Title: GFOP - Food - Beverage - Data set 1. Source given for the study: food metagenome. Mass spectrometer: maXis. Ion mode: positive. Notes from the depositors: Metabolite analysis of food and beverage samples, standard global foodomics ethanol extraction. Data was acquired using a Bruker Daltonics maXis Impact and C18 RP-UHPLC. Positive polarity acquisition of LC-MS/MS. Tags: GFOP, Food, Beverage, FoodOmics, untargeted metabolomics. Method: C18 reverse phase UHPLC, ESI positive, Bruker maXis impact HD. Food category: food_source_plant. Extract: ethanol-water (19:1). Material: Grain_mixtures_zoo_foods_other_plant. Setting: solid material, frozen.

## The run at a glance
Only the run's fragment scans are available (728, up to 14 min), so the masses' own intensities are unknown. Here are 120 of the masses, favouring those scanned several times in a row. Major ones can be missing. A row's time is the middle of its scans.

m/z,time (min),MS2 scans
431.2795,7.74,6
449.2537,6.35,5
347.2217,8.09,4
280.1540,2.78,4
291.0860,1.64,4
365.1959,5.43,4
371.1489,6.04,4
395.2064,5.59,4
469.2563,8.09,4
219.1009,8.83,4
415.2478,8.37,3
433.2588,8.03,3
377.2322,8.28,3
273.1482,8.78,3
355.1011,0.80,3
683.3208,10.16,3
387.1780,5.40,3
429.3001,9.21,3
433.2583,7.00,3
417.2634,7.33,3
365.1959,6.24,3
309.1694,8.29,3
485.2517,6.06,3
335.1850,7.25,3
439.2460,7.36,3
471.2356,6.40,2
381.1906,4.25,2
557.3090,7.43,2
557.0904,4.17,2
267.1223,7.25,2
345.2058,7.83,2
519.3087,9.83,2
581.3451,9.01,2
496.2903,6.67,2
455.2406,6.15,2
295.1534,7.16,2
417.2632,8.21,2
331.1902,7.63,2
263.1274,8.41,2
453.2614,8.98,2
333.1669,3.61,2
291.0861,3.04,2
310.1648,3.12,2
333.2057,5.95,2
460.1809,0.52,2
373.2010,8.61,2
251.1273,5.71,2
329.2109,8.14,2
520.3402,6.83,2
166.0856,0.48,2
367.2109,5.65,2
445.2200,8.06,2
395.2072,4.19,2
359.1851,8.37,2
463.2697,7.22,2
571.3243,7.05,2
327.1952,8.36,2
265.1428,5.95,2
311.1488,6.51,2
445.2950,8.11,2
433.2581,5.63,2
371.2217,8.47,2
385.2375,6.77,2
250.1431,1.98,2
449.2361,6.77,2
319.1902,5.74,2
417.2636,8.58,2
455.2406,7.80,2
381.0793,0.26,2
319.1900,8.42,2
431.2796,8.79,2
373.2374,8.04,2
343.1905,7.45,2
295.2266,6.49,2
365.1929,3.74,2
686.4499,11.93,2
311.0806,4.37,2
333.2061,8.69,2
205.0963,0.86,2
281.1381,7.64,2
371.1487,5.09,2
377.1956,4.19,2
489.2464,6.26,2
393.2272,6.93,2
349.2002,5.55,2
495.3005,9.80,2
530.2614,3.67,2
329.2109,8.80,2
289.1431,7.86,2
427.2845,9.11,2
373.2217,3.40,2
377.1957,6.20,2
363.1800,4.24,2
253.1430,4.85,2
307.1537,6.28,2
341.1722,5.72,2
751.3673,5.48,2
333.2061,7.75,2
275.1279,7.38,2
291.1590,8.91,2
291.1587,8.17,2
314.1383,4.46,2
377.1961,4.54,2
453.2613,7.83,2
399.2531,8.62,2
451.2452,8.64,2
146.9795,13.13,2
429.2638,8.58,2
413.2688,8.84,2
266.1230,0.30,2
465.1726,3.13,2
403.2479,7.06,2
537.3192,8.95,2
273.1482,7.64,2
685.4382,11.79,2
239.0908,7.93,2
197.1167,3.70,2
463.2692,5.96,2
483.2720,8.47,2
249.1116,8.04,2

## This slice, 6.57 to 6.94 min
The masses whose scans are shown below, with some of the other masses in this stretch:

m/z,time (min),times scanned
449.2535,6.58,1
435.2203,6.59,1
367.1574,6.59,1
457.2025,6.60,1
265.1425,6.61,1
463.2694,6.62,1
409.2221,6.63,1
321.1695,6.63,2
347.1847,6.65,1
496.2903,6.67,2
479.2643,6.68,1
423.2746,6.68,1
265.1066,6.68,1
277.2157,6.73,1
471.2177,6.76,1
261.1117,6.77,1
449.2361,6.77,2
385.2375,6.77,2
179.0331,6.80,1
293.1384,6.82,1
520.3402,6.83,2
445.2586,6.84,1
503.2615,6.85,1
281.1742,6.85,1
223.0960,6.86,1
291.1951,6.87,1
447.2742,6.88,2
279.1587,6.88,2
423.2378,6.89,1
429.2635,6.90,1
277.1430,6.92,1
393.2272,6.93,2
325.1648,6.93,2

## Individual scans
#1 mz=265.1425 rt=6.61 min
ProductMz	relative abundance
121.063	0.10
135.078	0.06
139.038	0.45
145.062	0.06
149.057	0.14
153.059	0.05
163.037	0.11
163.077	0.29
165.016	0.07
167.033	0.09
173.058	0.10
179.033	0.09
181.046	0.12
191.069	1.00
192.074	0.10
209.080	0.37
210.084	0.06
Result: C15H21O4+; most likely C15H20O4 as [M+H]+. No structure assigned.
Fragment ions:
121.063: C8H9O+
139.038: C7H7O3+
163.037: C9H7O3+
167.033: C8H7O4+ (loss of C7H14)
179.033: C9H7O4+ (loss of C6H14)
191.069: C11H11O3+ (loss of C4H10O)
209.080: C11H13O4+ (loss of C4H8)
Chance of each structure for C15H20O4 [M+H]+:
0.13 Hulupinic acid, CC(C)=CCC1(CC=C(C)C)C(=O)C(O)=C(O)C1=O
0.07 CC(C)=CCc1c(O)cc(O)c(C(=O)C(C)C)c1O
0.80 not listed

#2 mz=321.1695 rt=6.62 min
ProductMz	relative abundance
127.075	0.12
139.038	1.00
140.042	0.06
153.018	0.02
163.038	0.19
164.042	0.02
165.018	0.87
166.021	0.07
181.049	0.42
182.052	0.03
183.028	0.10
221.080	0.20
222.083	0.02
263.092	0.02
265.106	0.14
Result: C18H25O5+; most likely C18H24O5 as [M+H]+. No structure assigned.
Fragment ions:
127.075: C7H11O2+
139.038: C7H7O3+
163.038: C9H7O3+
165.018: C8H5O4+
181.049: C9H9O4+
183.028: C8H7O5+
221.080: C12H13O4+
265.106: C14H17O5+ (loss of C4H8)

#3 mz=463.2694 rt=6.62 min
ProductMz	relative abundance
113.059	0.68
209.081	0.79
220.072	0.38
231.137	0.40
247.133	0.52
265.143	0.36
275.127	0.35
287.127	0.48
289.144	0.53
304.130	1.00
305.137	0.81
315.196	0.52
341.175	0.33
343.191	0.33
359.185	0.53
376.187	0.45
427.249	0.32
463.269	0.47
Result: C26H39O7+; most likely C26H38O7 as [M+H]+. No structure assigned.
Fragment ions:
113.059: C6H9O2+
209.081: C11H13O4+
231.137: C15H19O2+
247.133: C15H19O3+
265.143: C15H21O4+
275.127: C16H19O4+
287.127: C17H19O4+
289.144: C17H21O4+
305.137: C17H21O5+
315.196: C20H27O3+
343.191: C21H27O4+
359.185: C21H27O5+
427.249: C26H35O5+ (loss of 2 H2O)
463.269: C26H39O7+ precursor

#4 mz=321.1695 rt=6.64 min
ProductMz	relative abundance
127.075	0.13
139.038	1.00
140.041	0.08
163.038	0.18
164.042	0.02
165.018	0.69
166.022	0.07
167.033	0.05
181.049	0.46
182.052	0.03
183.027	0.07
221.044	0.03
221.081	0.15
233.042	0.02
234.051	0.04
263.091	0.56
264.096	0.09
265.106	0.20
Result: C18H25O5+; most likely C18H24O5 as [M+H]+. No structure assigned.
Fragment ions:
127.075: C7H11O2+
139.038: C7H7O3+
163.038: C9H7O3+
165.018: C8H5O4+
167.033: C8H7O4+
181.049: C9H9O4+
183.027: C8H7O5+
221.081: C12H13O4+
263.091: C14H15O5+ (loss of C4H10)
265.106: C14H17O5+ (loss of C4H8)

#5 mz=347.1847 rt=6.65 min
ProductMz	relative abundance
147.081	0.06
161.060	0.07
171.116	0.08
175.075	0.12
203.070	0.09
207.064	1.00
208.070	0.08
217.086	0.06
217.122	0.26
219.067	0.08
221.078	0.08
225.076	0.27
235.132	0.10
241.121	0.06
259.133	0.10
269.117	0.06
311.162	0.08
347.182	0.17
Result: Ion formula C20H27O5+; adduct and structure open.
Fragment ions:
161.060: C10H9O2+
171.116: C13H15+
175.075: C11H11O2+
203.070: C12H11O3+
207.064: C11H11O4+
217.086: C13H13O3+
217.122: C14H17O2+
221.078: C12H13O4+
225.076: C11H13O5+
235.132: C14H19O3+
241.121: C16H17O2+
259.133: C16H19O3+ (loss of C4H8O2)
269.117: C17H17O3+
311.162: C20H23O3+ (loss of 2 H2O)
347.182: C20H27O5+ precursor

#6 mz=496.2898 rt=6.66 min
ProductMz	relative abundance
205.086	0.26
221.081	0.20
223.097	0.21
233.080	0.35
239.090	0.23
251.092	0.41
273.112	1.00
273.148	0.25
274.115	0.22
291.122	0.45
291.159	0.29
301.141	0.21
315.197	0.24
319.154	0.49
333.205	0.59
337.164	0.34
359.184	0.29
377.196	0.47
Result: Ion formula C26H42NO8+; adduct and structure open. Another ion of the same compound would help confirm this.
Fragment ions:
205.086: C12H13O3+
221.081: C12H13O4+
223.097: C12H15O4+
233.080: C13H13O4+
239.090: C12H15O5+
251.092: C13H15O5+
273.148: C17H21O3+
291.122: C16H19O5+
291.159: C17H23O4+
319.154: C18H23O5+
333.205: C20H29O4+
337.164: C18H25O6+
377.196: C21H29O6+

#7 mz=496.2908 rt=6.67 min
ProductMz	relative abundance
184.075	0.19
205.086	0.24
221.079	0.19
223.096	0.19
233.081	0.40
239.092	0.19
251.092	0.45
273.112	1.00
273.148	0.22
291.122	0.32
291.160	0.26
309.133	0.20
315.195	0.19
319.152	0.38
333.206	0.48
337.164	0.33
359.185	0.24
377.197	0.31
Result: Ion formula C26H42NO8+; adduct and structure open. Another ion of the same compound would help confirm this.
Fragment ions:
205.086: C12H13O3+
221.079: C12H13O4+
223.096: C12H15O4+
233.081: C13H13O4+
239.092: C12H15O5+
251.092: C13H15O5+
273.148: C17H21O3+
291.122: C16H19O5+
291.160: C17H23O4+
309.133: C16H21O6+
315.195: C20H27O3+
319.152: C18H23O5+
333.206: C20H29O4+
337.164: C18H25O6+

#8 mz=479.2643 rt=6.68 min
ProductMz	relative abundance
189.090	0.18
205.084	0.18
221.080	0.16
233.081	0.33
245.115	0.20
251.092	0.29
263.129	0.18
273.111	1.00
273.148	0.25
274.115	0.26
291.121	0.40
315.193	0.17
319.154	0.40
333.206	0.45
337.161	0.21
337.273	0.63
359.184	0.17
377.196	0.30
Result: C26H39O8+; most likely C26H38O8 as [M+H]+. No structure assigned.
Fragment ions:
189.090: C12H13O2+
205.084: C12H13O3+
221.080: C12H13O4+
233.081: C13H13O4+
245.115: C15H17O3+
251.092: C13H15O5+
273.111: C16H17O4+
273.148: C17H21O3+
291.121: C16H19O5+
315.193: C20H27O3+
319.154: C18H23O5+
333.206: C20H29O4+
337.161: C18H25O6+
359.184: C21H27O5+
377.196: C21H29O6+

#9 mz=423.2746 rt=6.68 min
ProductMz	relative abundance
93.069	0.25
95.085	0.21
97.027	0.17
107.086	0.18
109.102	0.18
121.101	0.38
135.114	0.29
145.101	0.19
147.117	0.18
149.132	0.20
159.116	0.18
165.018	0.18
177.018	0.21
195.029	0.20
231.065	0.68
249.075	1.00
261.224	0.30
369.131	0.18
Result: Best ion formula, uncertain: C24H39O6+.
Fragment ions:
93.069: C7H9+
95.085: C7H11+
97.027: C5H5O2+
107.086: C8H11+
109.102: C8H13+
121.101: C9H13+
145.101: C11H13+
147.117: C11H15+
149.132: C11H17+
159.116: C12H15+
165.018: C8H5O4+
177.018: C9H5O4+
195.029: C9H7O5+
231.065: C13H11O4+

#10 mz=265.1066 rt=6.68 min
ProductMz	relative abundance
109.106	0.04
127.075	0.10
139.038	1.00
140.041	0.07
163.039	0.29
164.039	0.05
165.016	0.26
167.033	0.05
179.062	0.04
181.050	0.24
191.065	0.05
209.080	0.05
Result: C14H17O5+; most likely C14H16O5 as [M+H]+. No structure assigned.
Fragment ions:
127.075: C7H11O2+
139.038: C7H7O3+
163.039: C9H7O3+
167.033: C8H7O4+ (loss of C6H10O)
181.050: C9H9O4+ (loss of C5H8O)
209.080: C11H13O4+ (loss of C3H4O)

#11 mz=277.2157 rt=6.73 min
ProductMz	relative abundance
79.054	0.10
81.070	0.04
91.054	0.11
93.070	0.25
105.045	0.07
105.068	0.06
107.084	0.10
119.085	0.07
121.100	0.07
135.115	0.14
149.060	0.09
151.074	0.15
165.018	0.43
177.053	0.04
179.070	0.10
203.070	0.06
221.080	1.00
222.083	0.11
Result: Best ion formula, uncertain: C18H29O2+. Much of the strong signal is not assigned to this ion.

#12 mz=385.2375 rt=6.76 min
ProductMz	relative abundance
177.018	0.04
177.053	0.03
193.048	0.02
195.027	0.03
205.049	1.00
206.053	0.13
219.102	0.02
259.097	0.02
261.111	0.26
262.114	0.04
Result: Best ion formula, uncertain: C24H33O4+.
Fragment ions:
177.018: C9H5O4+
205.049: C11H9O4+
261.111: C15H17O4+

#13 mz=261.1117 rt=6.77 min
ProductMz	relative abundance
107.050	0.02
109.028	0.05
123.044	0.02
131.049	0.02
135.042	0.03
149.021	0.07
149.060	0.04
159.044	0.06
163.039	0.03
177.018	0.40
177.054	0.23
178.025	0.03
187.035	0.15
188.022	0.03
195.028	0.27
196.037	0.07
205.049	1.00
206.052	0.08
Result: C15H17O4+; most likely C15H16O4 as [M+H]+. No structure assigned.
Fragment ions:
109.028: C6H5O2+
149.060: C9H9O2+
159.044: C10H7O2+
177.018: C9H5O4+ (loss of C6H12)
177.054: C10H9O3+ (loss of C5H8O)
205.049: C11H9O4+ (loss of C4H8)

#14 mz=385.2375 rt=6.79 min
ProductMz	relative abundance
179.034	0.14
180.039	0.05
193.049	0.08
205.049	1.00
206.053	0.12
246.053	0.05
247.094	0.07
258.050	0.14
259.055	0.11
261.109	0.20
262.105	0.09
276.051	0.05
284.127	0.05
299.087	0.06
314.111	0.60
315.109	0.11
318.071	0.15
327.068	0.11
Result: Best ion formula, uncertain: C24H33O4+. Much of the strong signal is not assigned to this ion.

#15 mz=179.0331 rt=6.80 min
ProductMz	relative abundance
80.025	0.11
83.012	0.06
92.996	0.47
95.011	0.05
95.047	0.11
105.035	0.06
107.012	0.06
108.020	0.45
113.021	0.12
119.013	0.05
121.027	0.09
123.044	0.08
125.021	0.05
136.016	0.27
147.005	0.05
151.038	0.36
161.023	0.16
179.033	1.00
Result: Ion formula C9H7O4+; adduct and structure open.
Fragment ions:
83.012: C4H3O2+ (loss of C5H4O2)
95.011: C5H3O2+ (loss of C4H4O2)
95.047: C6H7O+ (loss of C3O3)
121.027: C7H5O2+ (loss of C2H2O2)
123.044: C7H7O2+ (loss of C2O2)
151.038: C8H7O3+ (loss of CO)
161.023: C9H5O3+ (loss of H2O)
179.033: C9H7O4+ precursor

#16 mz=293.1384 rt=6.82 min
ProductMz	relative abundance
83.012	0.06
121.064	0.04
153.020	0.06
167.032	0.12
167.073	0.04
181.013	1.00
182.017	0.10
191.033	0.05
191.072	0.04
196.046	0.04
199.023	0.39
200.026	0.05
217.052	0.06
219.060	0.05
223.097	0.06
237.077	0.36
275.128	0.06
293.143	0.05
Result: Best ion formula, uncertain: C16H21O5+.
Fragment ions:
83.012: C4H3O2+
181.013: C8H5O5+
191.033: C10H7O4+
223.097: C12H15O4+ (loss of C4H6O)
275.128: C16H19O4+ (loss of H2O)

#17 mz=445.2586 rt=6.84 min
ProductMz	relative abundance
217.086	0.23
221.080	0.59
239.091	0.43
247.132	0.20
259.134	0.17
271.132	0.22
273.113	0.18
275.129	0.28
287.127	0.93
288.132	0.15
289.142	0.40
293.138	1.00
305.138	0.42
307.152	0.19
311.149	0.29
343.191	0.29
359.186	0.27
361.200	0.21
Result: Best ion formula, uncertain: C26H37O6+.
Fragment ions:
217.086: C13H13O3+
221.080: C12H13O4+
239.091: C12H15O5+
247.132: C15H19O3+
259.134: C16H19O3+
271.132: C17H19O3+
273.113: C16H17O4+
275.129: C16H19O4+
287.127: C17H19O4+
289.142: C17H21O4+
293.138: C16H21O5+
305.138: C17H21O5+
307.152: C17H23O5+
311.149: C16H23O6+
343.191: C21H27O4+
359.186: C21H27O5+ (loss of C5H10O)
361.200: C21H29O5+ (loss of C5H8O)

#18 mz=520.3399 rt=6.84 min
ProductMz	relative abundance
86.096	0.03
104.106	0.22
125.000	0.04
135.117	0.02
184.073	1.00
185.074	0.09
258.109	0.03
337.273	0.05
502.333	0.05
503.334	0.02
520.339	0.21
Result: Lipid: LPC 18:2 (C26H50NO7P, [M+H]+).
Fragment ions:
104.106: C5H14NO+
125.000: C2H6O4P+
184.073: C5H15NO4P+
337.273: C21H37O3+
520.339: C26H51NO7P+ precursor

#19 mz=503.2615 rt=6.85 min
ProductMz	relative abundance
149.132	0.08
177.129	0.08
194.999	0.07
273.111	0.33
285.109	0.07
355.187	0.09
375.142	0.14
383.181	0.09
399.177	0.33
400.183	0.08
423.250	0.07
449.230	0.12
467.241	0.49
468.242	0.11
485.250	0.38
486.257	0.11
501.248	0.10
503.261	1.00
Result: Neutral losses: H2O to 485.250, 2 H2O to 467.241, 3 H2O to 449.230. Low-mass fragments fit 149.132 C11H17+.

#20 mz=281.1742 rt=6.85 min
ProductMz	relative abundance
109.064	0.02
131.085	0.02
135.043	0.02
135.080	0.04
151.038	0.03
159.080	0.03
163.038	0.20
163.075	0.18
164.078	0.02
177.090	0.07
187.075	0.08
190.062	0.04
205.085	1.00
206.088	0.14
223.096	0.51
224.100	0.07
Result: C16H25O4+; most likely C16H24O4 as [M+H]+. No structure assigned. Much of the strong signal is not assigned to this ion.

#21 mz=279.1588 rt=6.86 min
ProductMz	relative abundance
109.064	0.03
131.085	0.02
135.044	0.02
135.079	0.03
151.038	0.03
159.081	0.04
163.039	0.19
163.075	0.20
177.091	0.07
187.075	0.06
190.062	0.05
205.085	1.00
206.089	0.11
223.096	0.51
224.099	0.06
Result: C16H23O4+; most likely C16H22O4 as [M+H]+. No structure assigned.
Fragment ions:
163.039: C9H7O3+
163.075: C10H11O2+
177.091: C11H13O2+
205.085: C12H13O3+ (loss of C4H10O)
223.096: C12H15O4+ (loss of C4H8)
Chance of each structure for C16H22O4 [M+H]+:
0.16 CCC(C)C(=O)c1c(O)cc(O)c2c1OC(C)(C)CC2
0.11 CC(C)=CCc1c(O)cc(O)c(C(=O)CC(C)C)c1O
0.10 CCC(C)C(=O)c1c(O)cc(O)c(CC=C(C)C)c1O
0.07 CCCCC(=O)c1c(O)cc(O)c2c1OC(C)(C)CC2
0.04 CCC(C)C(=O)c1c(O)cc2c(c1O)CCC(C)(C)O2
0.52 not listed

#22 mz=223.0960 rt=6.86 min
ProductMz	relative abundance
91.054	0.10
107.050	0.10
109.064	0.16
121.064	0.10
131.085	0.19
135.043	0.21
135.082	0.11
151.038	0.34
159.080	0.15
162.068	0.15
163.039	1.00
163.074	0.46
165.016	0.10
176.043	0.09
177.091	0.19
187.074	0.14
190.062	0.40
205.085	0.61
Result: Ion formula C12H15O4+; adduct and structure open.
Fragment ions:
91.054: C7H7+
107.050: C7H7O+
109.064: C7H9O+
121.064: C8H9O+
131.085: C10H11+ (loss of C2H4O4)
135.043: C8H7O2+ (loss of C4H8O2)
151.038: C8H7O3+ (loss of C4H8O)
159.080: C11H11O+ (loss of CH2O2 + H2O)
163.039: C9H7O3+ (loss of C3H8O)
163.074: C10H11O2+ (loss of C2H4O2)
165.016: C8H5O4+ (loss of C4H10)
177.091: C11H13O2+ (loss of CH2O2)
187.074: C12H11O2+ (loss of 2 H2O)
205.085: C12H13O3+ (loss of H2O)

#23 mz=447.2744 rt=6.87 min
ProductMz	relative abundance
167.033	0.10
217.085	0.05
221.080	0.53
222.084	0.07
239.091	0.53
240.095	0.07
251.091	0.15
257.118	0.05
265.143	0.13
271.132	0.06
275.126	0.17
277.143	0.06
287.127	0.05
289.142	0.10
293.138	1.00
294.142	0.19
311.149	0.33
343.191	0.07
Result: C26H39O6+; most likely C26H38O6 as [M+H]+. No structure assigned.
Fragment ions:
167.033: C8H7O4+
217.085: C13H13O3+
221.080: C12H13O4+
239.091: C12H15O5+
251.091: C13H15O5+
257.118: C16H17O3+
265.143: C15H21O4+
271.132: C17H19O3+
275.126: C16H19O4+
277.143: C16H21O4+
287.127: C17H19O4+
289.142: C17H21O4+
293.138: C16H21O5+
311.149: C16H23O6+
343.191: C21H27O4+

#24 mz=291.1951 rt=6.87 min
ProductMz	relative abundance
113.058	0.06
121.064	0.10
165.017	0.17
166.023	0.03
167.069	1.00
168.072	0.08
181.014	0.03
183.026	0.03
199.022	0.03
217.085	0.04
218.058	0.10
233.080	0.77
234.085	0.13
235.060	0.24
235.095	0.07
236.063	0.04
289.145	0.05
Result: C18H27O3+; most likely C18H26O3 as [M+H]+. No structure assigned. Much of the strong signal is not assigned to this ion.

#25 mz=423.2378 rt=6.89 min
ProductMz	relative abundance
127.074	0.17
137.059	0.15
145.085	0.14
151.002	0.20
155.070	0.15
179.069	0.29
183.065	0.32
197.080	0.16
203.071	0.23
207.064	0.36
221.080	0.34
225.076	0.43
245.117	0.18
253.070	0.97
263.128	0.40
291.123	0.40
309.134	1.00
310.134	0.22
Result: Ranked ion formulas (unconfirmed): C23H35O7+, score 0.57; C24H31N4O3+, score 0.08. Top candidate: [M+H]+ of C23H34O7. If C23H35O7+: assigned ions: 309.134 C16H21O6+, 291.123 C16H19O5+, 263.128 C15H19O4+, 253.070 C12H13O6+, 245.117 C15H17O3+, 225.076 C11H13O5+, 221.080 C12H13O4+, 207.064 C11H11O4+, 203.071 C12H11O3+, 197.080 C10H13O4+, 183.065 C9H11O4+, 179.069 C10H11O3+, 155.070 C8H11O3+, 145.085 C7H13O3+, 137.059 C8H9O2+, 127.074 C7H11O2+.

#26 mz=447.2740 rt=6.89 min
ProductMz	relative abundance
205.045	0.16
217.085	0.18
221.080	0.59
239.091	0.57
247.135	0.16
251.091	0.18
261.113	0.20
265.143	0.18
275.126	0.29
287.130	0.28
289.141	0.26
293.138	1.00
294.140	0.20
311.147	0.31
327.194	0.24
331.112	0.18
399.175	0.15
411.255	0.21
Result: C26H39O6+; most likely C26H38O6 as [M+H]+. No structure assigned.
Fragment ions:
217.085: C13H13O3+
221.080: C12H13O4+
239.091: C12H15O5+
251.091: C13H15O5+
261.113: C15H17O4+
265.143: C15H21O4+
275.126: C16H19O4+
289.141: C17H21O4+
293.138: C16H21O5+
311.147: C16H23O6+
327.194: C21H27O3+
411.255: C26H35O4+ (loss of 2 H2O)

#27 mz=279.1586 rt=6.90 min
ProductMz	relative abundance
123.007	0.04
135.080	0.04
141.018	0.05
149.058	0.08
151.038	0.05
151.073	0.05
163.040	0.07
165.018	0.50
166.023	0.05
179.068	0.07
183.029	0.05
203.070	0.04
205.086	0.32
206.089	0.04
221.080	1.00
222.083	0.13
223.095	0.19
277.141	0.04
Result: C16H23O4+; most likely C16H22O4 as [M+H]+. No structure assigned.
Fragment ions:
135.080: C9H11O+
141.018: C6H5O4+
149.058: C9H9O2+
151.038: C8H7O3+
151.073: C9H11O2+
165.018: C8H5O4+
179.068: C10H11O3+
205.086: C12H13O3+ (loss of C4H10O)
221.080: C12H13O4+ (loss of C4H10)
223.095: C12H15O4+ (loss of C4H8)
Chance of each structure for C16H22O4 [M+H]+:
0.07 CC(C)=CCc1c(O)cc(O)c(C(=O)CC(C)C)c1O
0.03 CCC(C)C(=O)c1c(O)cc(O)c(CC=C(C)C)c1O
0.90 not listed

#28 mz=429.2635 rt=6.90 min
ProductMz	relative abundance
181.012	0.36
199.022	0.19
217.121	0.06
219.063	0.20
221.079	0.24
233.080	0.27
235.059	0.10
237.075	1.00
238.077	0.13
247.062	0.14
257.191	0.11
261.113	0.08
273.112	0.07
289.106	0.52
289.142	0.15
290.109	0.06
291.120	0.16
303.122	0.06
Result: Best ion formula, uncertain: C26H37O5+.
Fragment ions:
181.012: C8H5O5+
217.121: C14H17O2+
219.063: C12H11O4+
221.079: C12H13O4+
233.080: C13H13O4+
235.059: C12H11O5+
237.075: C12H13O5+
257.191: C18H25O+
261.113: C15H17O4+
273.112: C16H17O4+
289.106: C16H17O5+
289.142: C17H21O4+
291.120: C16H19O5+
303.122: C17H19O5+

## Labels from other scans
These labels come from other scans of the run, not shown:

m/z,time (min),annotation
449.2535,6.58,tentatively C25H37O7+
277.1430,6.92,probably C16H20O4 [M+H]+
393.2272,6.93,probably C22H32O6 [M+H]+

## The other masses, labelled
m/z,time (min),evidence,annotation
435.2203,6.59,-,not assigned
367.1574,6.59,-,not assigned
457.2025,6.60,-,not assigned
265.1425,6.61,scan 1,probably C15H20O4 [M+H]+
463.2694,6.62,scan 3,probably C26H38O7 [M+H]+
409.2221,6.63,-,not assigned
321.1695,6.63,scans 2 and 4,probably C18H24O5 [M+H]+
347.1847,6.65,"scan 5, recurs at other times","C20H27O5+ (perhaps background, or a peak's tail)"
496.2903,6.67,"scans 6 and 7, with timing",probably [M+NH4]+ of the molecule that gives 479.2643 (C26H38O8)
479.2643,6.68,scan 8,probably C26H38O8 [M+H]+
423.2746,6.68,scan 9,tentatively C24H39O6+
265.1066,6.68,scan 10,probably C14H16O5 [M+H]+
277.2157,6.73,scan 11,tentatively C18H29O2+ (the spectrum may be mixed)
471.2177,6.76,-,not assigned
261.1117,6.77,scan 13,probably C15H16O4 [M+H]+
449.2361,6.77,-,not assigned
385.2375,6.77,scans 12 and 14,tentatively C24H33O4+
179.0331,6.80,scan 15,C9H7O4+
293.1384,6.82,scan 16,tentatively C16H21O5+
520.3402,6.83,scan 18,"LPC 18:2, C26H50NO7P [M+H]+"
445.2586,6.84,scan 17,tentatively C26H37O6+
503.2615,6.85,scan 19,not assigned
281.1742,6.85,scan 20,probably C16H24O4 [M+H]+ (the spectrum may be mixed)
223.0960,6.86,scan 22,C12H15O4+
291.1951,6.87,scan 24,probably C18H26O3 [M+H]+ (the spectrum may be mixed)
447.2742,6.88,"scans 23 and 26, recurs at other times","probably C26H38O6 [M+H]+ (perhaps background, or a peak's tail)"
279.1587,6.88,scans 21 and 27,probably C16H22O4 [M+H]+
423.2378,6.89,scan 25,not assigned
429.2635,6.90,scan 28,tentatively C26H37O5+
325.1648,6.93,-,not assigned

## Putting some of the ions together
- At 6.68 min, 2 masses probably come from one molecule, C26H38O8: 479.2643 [M+H]+ and 496.2903 [M+NH4]+.